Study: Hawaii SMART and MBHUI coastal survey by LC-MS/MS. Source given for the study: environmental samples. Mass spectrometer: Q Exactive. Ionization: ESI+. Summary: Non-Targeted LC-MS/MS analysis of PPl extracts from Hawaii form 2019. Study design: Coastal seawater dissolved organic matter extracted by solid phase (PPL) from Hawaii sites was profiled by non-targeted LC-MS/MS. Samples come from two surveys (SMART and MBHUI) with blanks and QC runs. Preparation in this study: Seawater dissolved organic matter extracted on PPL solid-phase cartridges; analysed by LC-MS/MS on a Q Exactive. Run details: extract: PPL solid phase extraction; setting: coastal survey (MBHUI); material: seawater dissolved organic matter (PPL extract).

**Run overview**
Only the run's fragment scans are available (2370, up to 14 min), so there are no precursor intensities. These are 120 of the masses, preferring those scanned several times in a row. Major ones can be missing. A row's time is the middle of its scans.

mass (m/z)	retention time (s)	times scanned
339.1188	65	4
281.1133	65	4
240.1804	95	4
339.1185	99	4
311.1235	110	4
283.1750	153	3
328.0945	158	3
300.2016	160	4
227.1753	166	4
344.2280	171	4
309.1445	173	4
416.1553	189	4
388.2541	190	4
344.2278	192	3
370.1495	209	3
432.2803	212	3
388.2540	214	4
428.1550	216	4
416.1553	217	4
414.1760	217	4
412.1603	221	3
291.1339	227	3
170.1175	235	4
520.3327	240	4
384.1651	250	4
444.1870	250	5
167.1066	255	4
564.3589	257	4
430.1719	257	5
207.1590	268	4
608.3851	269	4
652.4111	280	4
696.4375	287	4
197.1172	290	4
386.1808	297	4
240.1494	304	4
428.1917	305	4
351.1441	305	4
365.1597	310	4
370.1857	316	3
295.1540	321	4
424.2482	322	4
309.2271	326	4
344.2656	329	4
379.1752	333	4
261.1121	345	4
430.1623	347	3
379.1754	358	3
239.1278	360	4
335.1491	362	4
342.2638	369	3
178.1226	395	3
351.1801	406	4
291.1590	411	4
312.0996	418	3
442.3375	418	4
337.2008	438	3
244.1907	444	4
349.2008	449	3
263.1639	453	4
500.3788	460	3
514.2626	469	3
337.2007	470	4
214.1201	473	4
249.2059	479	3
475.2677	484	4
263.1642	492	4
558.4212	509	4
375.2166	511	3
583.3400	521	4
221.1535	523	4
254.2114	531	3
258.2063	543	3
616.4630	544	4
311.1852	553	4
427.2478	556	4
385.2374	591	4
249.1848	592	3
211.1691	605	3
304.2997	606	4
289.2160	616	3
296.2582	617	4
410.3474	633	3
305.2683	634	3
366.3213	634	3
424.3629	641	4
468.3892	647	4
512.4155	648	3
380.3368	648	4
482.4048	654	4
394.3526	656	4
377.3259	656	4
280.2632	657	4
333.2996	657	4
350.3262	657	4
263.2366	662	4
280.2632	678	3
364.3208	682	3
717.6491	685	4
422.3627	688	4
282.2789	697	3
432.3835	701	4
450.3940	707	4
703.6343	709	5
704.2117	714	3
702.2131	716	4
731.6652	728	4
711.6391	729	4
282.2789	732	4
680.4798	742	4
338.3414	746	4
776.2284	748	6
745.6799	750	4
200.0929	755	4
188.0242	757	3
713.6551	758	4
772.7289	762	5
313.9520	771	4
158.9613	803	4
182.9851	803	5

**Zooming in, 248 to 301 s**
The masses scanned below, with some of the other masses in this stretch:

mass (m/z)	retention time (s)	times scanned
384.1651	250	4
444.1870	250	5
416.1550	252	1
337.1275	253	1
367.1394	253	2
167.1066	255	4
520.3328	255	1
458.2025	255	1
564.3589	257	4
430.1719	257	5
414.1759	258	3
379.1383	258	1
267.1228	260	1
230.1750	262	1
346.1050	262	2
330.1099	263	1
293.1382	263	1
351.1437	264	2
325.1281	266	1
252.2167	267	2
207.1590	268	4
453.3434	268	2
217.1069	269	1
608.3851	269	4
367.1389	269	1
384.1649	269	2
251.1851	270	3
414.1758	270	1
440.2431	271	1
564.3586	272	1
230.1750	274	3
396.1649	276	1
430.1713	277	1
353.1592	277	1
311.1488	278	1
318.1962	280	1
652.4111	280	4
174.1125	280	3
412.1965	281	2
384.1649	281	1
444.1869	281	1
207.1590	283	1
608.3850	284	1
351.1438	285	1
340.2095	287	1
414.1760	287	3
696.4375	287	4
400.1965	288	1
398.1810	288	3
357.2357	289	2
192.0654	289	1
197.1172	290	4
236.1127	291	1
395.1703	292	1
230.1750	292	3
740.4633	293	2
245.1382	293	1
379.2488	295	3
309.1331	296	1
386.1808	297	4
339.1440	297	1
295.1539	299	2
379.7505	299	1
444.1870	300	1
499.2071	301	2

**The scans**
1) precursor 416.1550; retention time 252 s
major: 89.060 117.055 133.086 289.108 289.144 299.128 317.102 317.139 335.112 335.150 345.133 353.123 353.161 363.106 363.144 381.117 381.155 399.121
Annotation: Likely formula C18H22O10 ([M+NH4]+, ion C18H26NO10+). (p = 0.79).
Peak assignments: 353.123: C17H21O8+; 335.112: C17H19O7+; 317.102: C17H17O6+; 289.144: C17H21O4+; 289.108: C16H17O5+; 117.055: C5H9O3+; 89.060: C4H9O2+

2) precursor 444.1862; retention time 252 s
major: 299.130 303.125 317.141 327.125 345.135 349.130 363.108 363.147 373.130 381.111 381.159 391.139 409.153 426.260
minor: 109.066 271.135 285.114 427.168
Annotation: The ion is C20H30NO10+. This scan alone may not settle the call.

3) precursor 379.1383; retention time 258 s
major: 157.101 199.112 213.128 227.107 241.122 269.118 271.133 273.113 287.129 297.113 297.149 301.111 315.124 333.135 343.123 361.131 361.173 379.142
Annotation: The ion is C19H23O8+. (p = 0.98).
Peak assignments: 379.142: C19H23O8+ (precursor); 315.124: C18H19O5+; 297.113: C18H17O4+; 287.129: C17H19O4+; 273.113: C16H17O4+; 271.133: C17H19O3+; 269.118: C17H17O3+; 241.122: C16H17O2+; 227.107: C15H15O2+; 213.128: C15H17O+; 199.112: C14H15O+; 157.101: C12H13+

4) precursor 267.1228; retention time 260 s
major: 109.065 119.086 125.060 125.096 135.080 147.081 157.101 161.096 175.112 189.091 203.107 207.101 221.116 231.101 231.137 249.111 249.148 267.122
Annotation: The ion is C14H19O5+. (p = 0.99).
Structure candidates for C14H18O5 [M+H]+, most likely first: 0.10 CC1C(=O)OC2C(=O)C3(CCC(=O)O3)C(C)CCC12; 0.90 none of these
Peak assignments: 267.122: C14H19O5+ (precursor); 207.101: C12H15O3+; 203.107: C13H15O2+; 189.091: C12H13O2+; 175.112: C12H15O+; 161.096: C11H13O+; 157.101: C12H13+; 147.081: C10H11O+; 135.080: C9H11O+; 125.096: C8H13O+; 125.060: C7H9O2+; 119.086: C9H11+; 109.065: C7H9O+

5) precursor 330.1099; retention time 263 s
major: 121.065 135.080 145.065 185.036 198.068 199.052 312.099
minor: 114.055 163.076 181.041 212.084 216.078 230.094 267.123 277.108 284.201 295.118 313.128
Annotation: Tentative composition C15H21ClNO5+. (p = 0.57).
Peak assignments: 267.123: C14H19O5+; 230.094: C11H17ClNO2+; 216.078: C10H15ClNO2+; 212.084: C11H15ClNO+; 199.052: C10H12ClO2+; 198.068: C10H13ClNO+; 185.036: C9H10ClO2+; 181.041: C10H10ClO+; 163.076: C10H11O2+; 145.065: C10H9O+; 135.080: C9H11O+; 121.065: C8H9O+; 114.055: C5H8NO2+

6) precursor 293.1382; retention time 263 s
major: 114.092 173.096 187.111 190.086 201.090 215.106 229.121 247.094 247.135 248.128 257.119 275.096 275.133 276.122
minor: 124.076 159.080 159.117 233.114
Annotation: Neutral losses: 2 H2O to 257.119, CH2O2 to 247.135. Low-mass fragments fit 159.117 C12H15+, 124.076 C7H10NO+, 114.092 C6H12NO+. No formula scored well. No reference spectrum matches.

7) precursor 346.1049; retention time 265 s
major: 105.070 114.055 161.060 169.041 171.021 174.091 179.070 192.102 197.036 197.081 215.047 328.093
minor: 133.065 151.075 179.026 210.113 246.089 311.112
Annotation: Likely calcium adduct ion: CaC12H22N2O7+. (p = 0.62)

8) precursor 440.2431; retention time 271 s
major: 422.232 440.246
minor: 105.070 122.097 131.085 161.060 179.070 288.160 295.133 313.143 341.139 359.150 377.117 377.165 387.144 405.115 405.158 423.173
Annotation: Tentative composition C26H34NO5+. (p = 0.82).
Peak assignments: 440.246: C26H34NO5+ (precursor); 422.232: C26H32NO4+; 341.139: C20H21O5+; 313.143: C19H21O4+; 295.133: C19H19O3+; 288.160: C17H22NO3+; 179.070: C10H11O3+; 161.060: C10H9O2+; 131.085: C10H11+; 122.097: C8H12N+; 105.070: C8H9+

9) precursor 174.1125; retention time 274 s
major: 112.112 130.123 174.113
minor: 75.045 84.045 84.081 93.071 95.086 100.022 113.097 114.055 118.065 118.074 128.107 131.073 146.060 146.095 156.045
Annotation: The ion is C8H16NO3+. May be an in-source fragment. (p = 1.00).
Peak assignments: 174.113: C8H16NO3+ (precursor); 130.123: C7H16NO+; 112.112: C7H14N+; 95.086: C7H11+; 84.081: C5H10N+

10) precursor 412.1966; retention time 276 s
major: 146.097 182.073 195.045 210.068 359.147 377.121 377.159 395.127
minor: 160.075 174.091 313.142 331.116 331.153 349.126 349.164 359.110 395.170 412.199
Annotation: The ion is C20H30NO8+. (p = 0.98).
Peak assignments: 412.199: C20H30NO8+ (precursor); 395.170: C20H27O8+; 349.164: C19H25O6+; 210.068: C14H10O2+•; 195.045: C13H7O2+; 182.073: C13H10O+•; 174.091: C11H12NO+; 160.075: C10H10NO+

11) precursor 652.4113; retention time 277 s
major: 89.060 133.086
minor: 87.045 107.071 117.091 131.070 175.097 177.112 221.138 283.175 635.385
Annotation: [M+NH4]+ of C28H58O15. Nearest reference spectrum HO-PEG14-OH, OCCOCCOCCOCCOCCOCCOCCOCCOCCOCCOCCOCCOCCOCCO; the fit is partial, so an isomer is as likely.
Peak assignments: 221.138: C10H21O5+; 177.112: C8H17O4+; 175.097: C8H15O4+; 131.070: C6H11O3+; 117.091: C6H13O2+; 89.060: C4H9O2+; 87.045: C4H7O2+

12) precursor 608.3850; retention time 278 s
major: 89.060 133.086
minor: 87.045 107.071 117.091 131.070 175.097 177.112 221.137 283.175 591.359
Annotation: Level 3: C26H54O14 | [M+NH4]+ | HO-PEG13-OH or isomer | C(COCCOCCOCCOCCOCCO)OCCOCCOCCOCCOCCOCCOCCO.
Peak assignments: 177.112: C8H17O4+; 117.091: C6H13O2+; 89.060: C4H9O2+; 87.045: C4H7O2+

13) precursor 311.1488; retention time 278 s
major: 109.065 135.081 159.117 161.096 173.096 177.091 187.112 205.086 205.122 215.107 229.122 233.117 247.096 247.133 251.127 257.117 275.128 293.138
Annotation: Likely formula C16H22O6 ([M+H]+, ion C16H23O6+). (p = 0.97).
Peak assignments: 293.138: C16H21O5+; 275.128: C16H19O4+; 257.117: C16H17O3+; 247.133: C15H19O3+; 247.096: C14H15O4+; 233.117: C14H17O3+; 229.122: C15H17O2+; 215.107: C14H15O2+; 205.122: C13H17O2+; 205.086: C12H13O3+; 187.112: C13H15O+; 177.091: C11H13O2+; 173.096: C12H13O+; 161.096: C11H13O+; 159.117: C12H15+; 135.081: C9H11O+; 109.065: C7H9O+

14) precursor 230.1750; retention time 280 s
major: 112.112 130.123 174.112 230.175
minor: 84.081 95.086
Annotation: The ion is C12H24NO3+. (p = 1.00). Likely class: Piperidines.
Peak assignments: 230.175: C12H24NO3+ (precursor); 174.112: C8H16NO3+; 130.123: C7H16NO+; 112.112: C7H14N+

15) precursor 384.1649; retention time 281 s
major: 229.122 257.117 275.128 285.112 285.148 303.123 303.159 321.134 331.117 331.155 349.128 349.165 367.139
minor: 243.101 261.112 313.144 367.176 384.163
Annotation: The ion is C18H26NO8+. (p = 1.00).
Peak assignments: 384.163: C18H26NO8+ (precursor); 367.139: C18H23O8+; 349.128: C18H21O7+; 331.117: C18H19O6+; 321.134: C17H21O6+; 303.123: C17H19O5+; 285.112: C17H17O4+; 275.128: C16H19O4+; 261.112: C15H17O4+; 257.117: C16H17O3+; 243.101: C15H15O3+; 229.122: C15H17O2+

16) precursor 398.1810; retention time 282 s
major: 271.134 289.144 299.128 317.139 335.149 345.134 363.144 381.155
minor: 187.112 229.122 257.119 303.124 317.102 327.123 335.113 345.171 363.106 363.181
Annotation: The ion is C19H28NO8+. (p = 1.00).
Peak assignments: 381.155: C19H25O8+; 363.144: C19H23O7+; 345.134: C19H21O6+; 335.149: C18H23O6+; 335.113: C17H19O7+; 327.123: C19H19O5+; 317.139: C18H21O5+; 317.102: C17H17O6+; 303.124: C17H19O5+; 299.128: C18H19O4+; 289.144: C17H21O4+; 271.134: C17H19O3+; 257.119: C16H17O3+; 187.112: C13H15O+

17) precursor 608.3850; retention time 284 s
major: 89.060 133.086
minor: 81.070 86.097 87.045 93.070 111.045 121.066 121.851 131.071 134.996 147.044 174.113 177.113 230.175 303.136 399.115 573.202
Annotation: HO-PEG13-OH, OCCOCCOCCOCCOCCOCCOCCOCCOCCOCCOCCOCCOCCO; C26H54O14, [M+NH4]+. No standard was run. (p = 0.93). Likely class: Organooxygen compounds.
Structure candidates for C26H54O14 [M+NH4]+, most likely first: 0.93 HO-PEG13-OH, OCCOCCOCCOCCOCCOCCOCCOCCOCCOCCOCCOCCOCCO; 0.07 none of these
Peak assignments: 230.175: C12H24NO3+; 177.113: C8H17O4+ (piece *CCOCCOCCOCCO); 174.113: C8H16NO3+; 147.044: C9H7O2+; 131.071: C6H11O3+; 121.066: C8H9O+; 111.045: C6H7O2+; 93.070: C7H9+; 89.060: C4H9O2+ (piece *CCOCCO); 87.045: C4H7O2+; 81.070: C6H9+

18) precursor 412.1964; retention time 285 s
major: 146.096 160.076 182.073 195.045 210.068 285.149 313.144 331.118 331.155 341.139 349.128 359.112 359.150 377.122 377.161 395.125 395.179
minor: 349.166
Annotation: The ion is C20H30NO8+. (p = 0.98).
Peak assignments: 377.161: C20H25O7+; 359.150: C20H23O6+; 349.166: C19H25O6+; 349.128: C18H21O7+; 341.139: C20H21O5+; 331.155: C19H23O5+; 331.118: C18H19O6+; 313.144: C19H21O4+; 285.149: C18H21O3+; 210.068: C14H10O2+•; 195.045: C13H7O2+; 182.073: C13H10O+•; 160.076: C10H10NO+

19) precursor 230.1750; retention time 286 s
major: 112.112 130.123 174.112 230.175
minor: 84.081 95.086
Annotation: The ion is C12H24NO3+. (p = 1.00). Likely class: Piperidines.
Peak assignments: 230.175: C12H24NO3+ (precursor); 174.112: C8H16NO3+; 130.123: C7H16NO+; 112.112: C7H14N+

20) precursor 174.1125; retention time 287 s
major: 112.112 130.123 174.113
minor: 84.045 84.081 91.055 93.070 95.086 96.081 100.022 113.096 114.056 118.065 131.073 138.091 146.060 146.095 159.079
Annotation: The ion is C8H16NO3+. May be an in-source fragment. (p = 1.00).
Peak assignments: 174.113: C8H16NO3+ (precursor); 138.091: C8H12NO+; 130.123: C7H16NO+; 112.112: C7H14N+; 96.081: C6H10N+; 95.086: C7H11+; 84.081: C5H10N+

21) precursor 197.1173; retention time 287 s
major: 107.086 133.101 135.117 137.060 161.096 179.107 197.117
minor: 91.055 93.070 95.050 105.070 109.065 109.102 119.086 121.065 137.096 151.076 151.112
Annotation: Loliolide, C11H16O3, [M+H]+, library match (level 2). SMILES CC1(C)CC(O)CC2(C)OC(=O)C=C12.
Peak assignments: 197.117: C11H17O3+ (precursor); 179.107: C11H15O2+; 161.096: C11H13O+; 151.112: C10H15O+; 151.076: C9H11O2+; 137.096: C9H13O+; 137.060: C8H9O2+; 135.117: C10H15+; 121.065: C8H9O+; 119.086: C9H11+; 109.102: C8H13+; 109.065: C7H9O+; 107.086: C8H11+; 105.070: C8H9+; 95.050: C6H7O+; 93.070: C7H9+; 91.055: C7H7+

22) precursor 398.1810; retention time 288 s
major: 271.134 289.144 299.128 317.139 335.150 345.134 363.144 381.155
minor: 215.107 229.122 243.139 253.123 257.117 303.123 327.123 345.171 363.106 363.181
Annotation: Likely formula C19H24O8 ([M+NH4]+, ion C19H28NO8+). (p = 0.98).
Peak assignments: 381.155: C19H25O8+; 363.144: C19H23O7+; 345.134: C19H21O6+; 335.150: C18H23O6+; 327.123: C19H19O5+; 317.139: C18H21O5+; 303.123: C17H19O5+; 299.128: C18H19O4+; 289.144: C17H21O4+; 271.134: C17H19O3+; 253.123: C17H17O2+; 243.139: C16H19O2+; 229.122: C15H17O2+; 215.107: C14H15O2+

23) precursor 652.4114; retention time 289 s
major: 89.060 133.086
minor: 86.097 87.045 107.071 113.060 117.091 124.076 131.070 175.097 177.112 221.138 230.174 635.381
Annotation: Tentative: HO-PEG14-OH (C28H58O15, [M+NH4]+), OCCOCCOCCOCCOCCOCCOCCOCCOCCOCCOCCOCCOCCOCCO, or a close isomer.
Peak assignments: 221.138: C10H21O5+; 177.112: C8H17O4+; 175.097: C8H15O4+; 131.070: C6H11O3+; 117.091: C6H13O2+; 89.060: C4H9O2+; 87.045: C4H7O2+

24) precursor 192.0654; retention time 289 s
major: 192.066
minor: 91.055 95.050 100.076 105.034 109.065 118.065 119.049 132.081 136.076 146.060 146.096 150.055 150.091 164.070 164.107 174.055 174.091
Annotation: Likely formula C10H9NO3 ([M+H]+, ion C10H10NO3+). (p = 0.91). Likely class: Benzene and substituted derivatives.
Peak assignments: 192.066: C10H10NO3+ (precursor); 174.055: C10H8NO2+; 164.070: C9H10NO2+; 150.055: C8H8NO2+; 146.060: C9H8NO+; 136.076: C8H10NO+; 119.049: C8H7O+; 118.065: C8H8N+; 109.065: C7H9O+; 105.034: C7H5O+; 95.050: C6H7O+; 91.055: C7H7+

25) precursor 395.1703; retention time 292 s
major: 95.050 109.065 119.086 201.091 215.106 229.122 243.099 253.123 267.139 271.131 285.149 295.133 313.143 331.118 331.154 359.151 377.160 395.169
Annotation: Likely formula C20H26O8 ([M+H]+, ion C20H27O8+). (p = 0.93). Likely class: Prenol lipids.
Peak assignments: 395.169: C20H27O8+ (precursor); 377.160: C20H25O7+; 331.154: C19H23O5+; 331.118: C18H19O6+; 313.143: C19H21O4+; 295.133: C19H19O3+; 285.149: C18H21O3+; 267.139: C18H19O2+; 253.123: C17H17O2+; 229.122: C15H17O2+; 215.106: C14H15O2+; 201.091: C13H13O2+; 119.086: C9H11+; 109.065: C7H9O+; 95.050: C6H7O+

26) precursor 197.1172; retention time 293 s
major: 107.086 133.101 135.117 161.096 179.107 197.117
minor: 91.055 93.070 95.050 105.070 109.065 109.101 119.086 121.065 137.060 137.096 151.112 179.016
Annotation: C11H16O3, seen as [M+H]+. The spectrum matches Loliolide, CC1(C)CC(O)CC2(C)OC(=O)C=C12 (MSI level 2).
Peak assignments: 197.117: C11H17O3+ (precursor); 179.107: C11H15O2+; 161.096: C11H13O+; 151.112: C10H15O+; 137.096: C9H13O+; 137.060: C8H9O2+; 135.117: C10H15+; 121.065: C8H9O+; 119.086: C9H11+; 109.101: C8H13+; 109.065: C7H9O+; 107.086: C8H11+; 105.070: C8H9+; 95.050: C6H7O+; 93.070: C7H9+; 91.055: C7H7+

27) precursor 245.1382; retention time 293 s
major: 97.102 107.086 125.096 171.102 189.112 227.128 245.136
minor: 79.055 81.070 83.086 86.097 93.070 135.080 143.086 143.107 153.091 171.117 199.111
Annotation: Neutral losses: H2O to 227.128, C6H10O5 to 83.086. Low-mass fragments fit 171.117 C13H15+, 171.102 C9H15O3+, 143.107 C8H15O2+, 125.096 C8H13O+, 107.086 C8H11+, 97.102 C7H13+, 93.070 C7H9+, 86.097 C5H12N+, 83.086 C6H11+, 81.070 C6H9+, 79.055 C6H7+. No formula scored well. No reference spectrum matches.

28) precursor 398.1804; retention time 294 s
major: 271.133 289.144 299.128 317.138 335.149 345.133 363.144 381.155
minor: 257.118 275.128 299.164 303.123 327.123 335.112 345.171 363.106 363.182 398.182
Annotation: Likely formula C19H24O8 ([M+NH4]+, ion C19H28NO8+). (p = 0.98).
Peak assignments: 398.182: C19H28NO8+ (precursor); 381.155: C19H25O8+; 363.144: C19H23O7+; 345.133: C19H21O6+; 335.149: C18H23O6+; 327.123: C19H19O5+; 317.138: C18H21O5+; 303.123: C17H19O5+; 299.128: C18H19O4+; 289.144: C17H21O4+; 275.128: C16H19O4+; 271.133: C17H19O3+; 257.118: C16H17O3+

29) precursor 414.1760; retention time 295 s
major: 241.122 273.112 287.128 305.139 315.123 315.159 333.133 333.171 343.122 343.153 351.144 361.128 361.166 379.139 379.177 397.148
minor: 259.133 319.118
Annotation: Likely formula C19H24O9 ([M+NH4]+, ion C19H28NO9+). (p = 0.96).
Peak assignments: 379.139: C19H23O8+; 361.128: C19H21O7+; 351.144: C18H23O7+; 333.133: C18H21O6+; 319.118: C17H19O6+; 315.123: C18H19O5+; 305.139: C17H21O5+; 287.128: C17H19O4+; 273.112: C16H17O4+; 259.133: C16H19O3+; 241.122: C16H17O2+

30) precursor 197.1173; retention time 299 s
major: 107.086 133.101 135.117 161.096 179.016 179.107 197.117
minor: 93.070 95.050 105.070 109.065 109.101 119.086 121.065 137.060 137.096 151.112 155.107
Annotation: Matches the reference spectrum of Loliolide. Formula C11H16O3, ion [M+H]+, structure CC1(C)CC(O)CC2(C)OC(=O)C=C12. Class: Benzofurans.
Peak assignments: 197.117: C11H17O3+ (precursor); 179.107: C11H15O2+; 161.096: C11H13O+; 151.112: C10H15O+; 137.096: C9H13O+; 137.060: C8H9O2+; 135.117: C10H15+; 121.065: C8H9O+; 119.086: C9H11+; 109.101: C8H13+; 109.065: C7H9O+; 107.086: C8H11+; 105.070: C8H9+; 95.050: C6H7O+; 93.070: C7H9+

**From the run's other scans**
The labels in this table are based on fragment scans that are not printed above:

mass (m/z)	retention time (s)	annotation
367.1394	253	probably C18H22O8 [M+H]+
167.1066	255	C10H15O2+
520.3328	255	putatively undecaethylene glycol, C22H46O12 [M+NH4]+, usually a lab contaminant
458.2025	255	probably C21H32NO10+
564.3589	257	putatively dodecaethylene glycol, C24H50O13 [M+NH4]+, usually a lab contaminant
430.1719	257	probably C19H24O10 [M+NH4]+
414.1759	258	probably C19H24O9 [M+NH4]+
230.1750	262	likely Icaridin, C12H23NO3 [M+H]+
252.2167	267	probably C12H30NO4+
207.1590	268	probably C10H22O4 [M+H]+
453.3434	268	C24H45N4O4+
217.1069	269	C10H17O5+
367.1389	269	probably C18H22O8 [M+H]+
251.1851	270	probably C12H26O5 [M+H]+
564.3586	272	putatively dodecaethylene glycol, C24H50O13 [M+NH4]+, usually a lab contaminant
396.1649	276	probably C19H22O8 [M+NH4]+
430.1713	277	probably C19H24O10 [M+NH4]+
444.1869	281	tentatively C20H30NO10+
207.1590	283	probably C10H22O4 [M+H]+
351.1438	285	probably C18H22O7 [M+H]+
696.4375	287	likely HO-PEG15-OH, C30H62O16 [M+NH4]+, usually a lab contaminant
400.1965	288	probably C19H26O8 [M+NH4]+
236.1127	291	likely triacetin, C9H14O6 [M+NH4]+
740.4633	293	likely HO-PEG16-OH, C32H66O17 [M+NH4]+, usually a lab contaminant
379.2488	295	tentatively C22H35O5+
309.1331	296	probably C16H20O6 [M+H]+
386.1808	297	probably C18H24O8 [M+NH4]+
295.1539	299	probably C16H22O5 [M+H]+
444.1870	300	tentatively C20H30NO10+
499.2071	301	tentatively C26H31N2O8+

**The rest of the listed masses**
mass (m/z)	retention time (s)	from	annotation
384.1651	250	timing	probably [M+NH4]+ of the molecule that gives 367.1394 (C18H22O8)
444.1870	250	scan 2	probably C20H30NO10+
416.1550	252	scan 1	probably C18H22O10 [M+NH4]+
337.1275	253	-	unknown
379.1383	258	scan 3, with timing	probably [M+H-H2O]+ of the molecule that gives 414.1759 (C19H24O9)
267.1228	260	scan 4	C14H19O5+
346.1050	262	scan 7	probably a calcium adduct ion
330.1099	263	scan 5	tentatively C15H21ClNO5+
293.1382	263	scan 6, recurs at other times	unknown (perhaps background, or a peak's tail)
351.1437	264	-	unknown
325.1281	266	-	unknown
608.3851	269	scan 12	tentatively HO-PEG13-OH or an isomer, C26H54O14 [M+NH4]+, usually a lab contaminant
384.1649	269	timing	probably [M+NH4]+ of the molecule that gives 367.1389 (C18H22O8)
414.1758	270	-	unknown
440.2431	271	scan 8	tentatively C26H34NO5+
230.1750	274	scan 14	C12H24NO3+
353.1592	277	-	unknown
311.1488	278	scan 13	probably C16H22O6 [M+H]+
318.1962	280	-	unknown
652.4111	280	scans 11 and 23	tentatively HO-PEG14-OH or an isomer, C28H58O15 [M+NH4]+, usually a lab contaminant
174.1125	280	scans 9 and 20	C8H16NO3+
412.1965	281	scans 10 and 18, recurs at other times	C20H30NO8+ (perhaps background, or a peak's tail)
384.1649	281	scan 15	C18H26NO8+
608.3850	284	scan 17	HO-PEG13-OH, C26H54O14 [M+NH4]+, usually a lab contaminant
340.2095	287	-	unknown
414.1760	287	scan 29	probably C19H24O9 [M+NH4]+
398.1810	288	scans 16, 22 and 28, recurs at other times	probably C19H24O8 [M+NH4]+ (perhaps background, or a peak's tail)
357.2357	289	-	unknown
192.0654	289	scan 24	probably C10H9NO3 [M+H]+
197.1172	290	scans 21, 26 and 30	putatively Loliolide, C11H16O3 [M+H]+
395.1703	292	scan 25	probably C20H26O8 [M+H]+
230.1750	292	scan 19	C12H24NO3+
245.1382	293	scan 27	unknown
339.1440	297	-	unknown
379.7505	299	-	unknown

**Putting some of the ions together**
- At 253 s, 2 masses probably come from one molecule, C18H22O8: 367.1394 [M+H]+ and 384.1651 [M+NH4]+.
- At 258 s, 2 masses probably come from one molecule, C19H24O9: 414.1759 [M+NH4]+ and 379.1383 [M+H-H2O]+.
- At 269 s, 2 masses probably come from one molecule, C18H22O8: 367.1389 [M+H]+ and 384.1649 [M+NH4]+.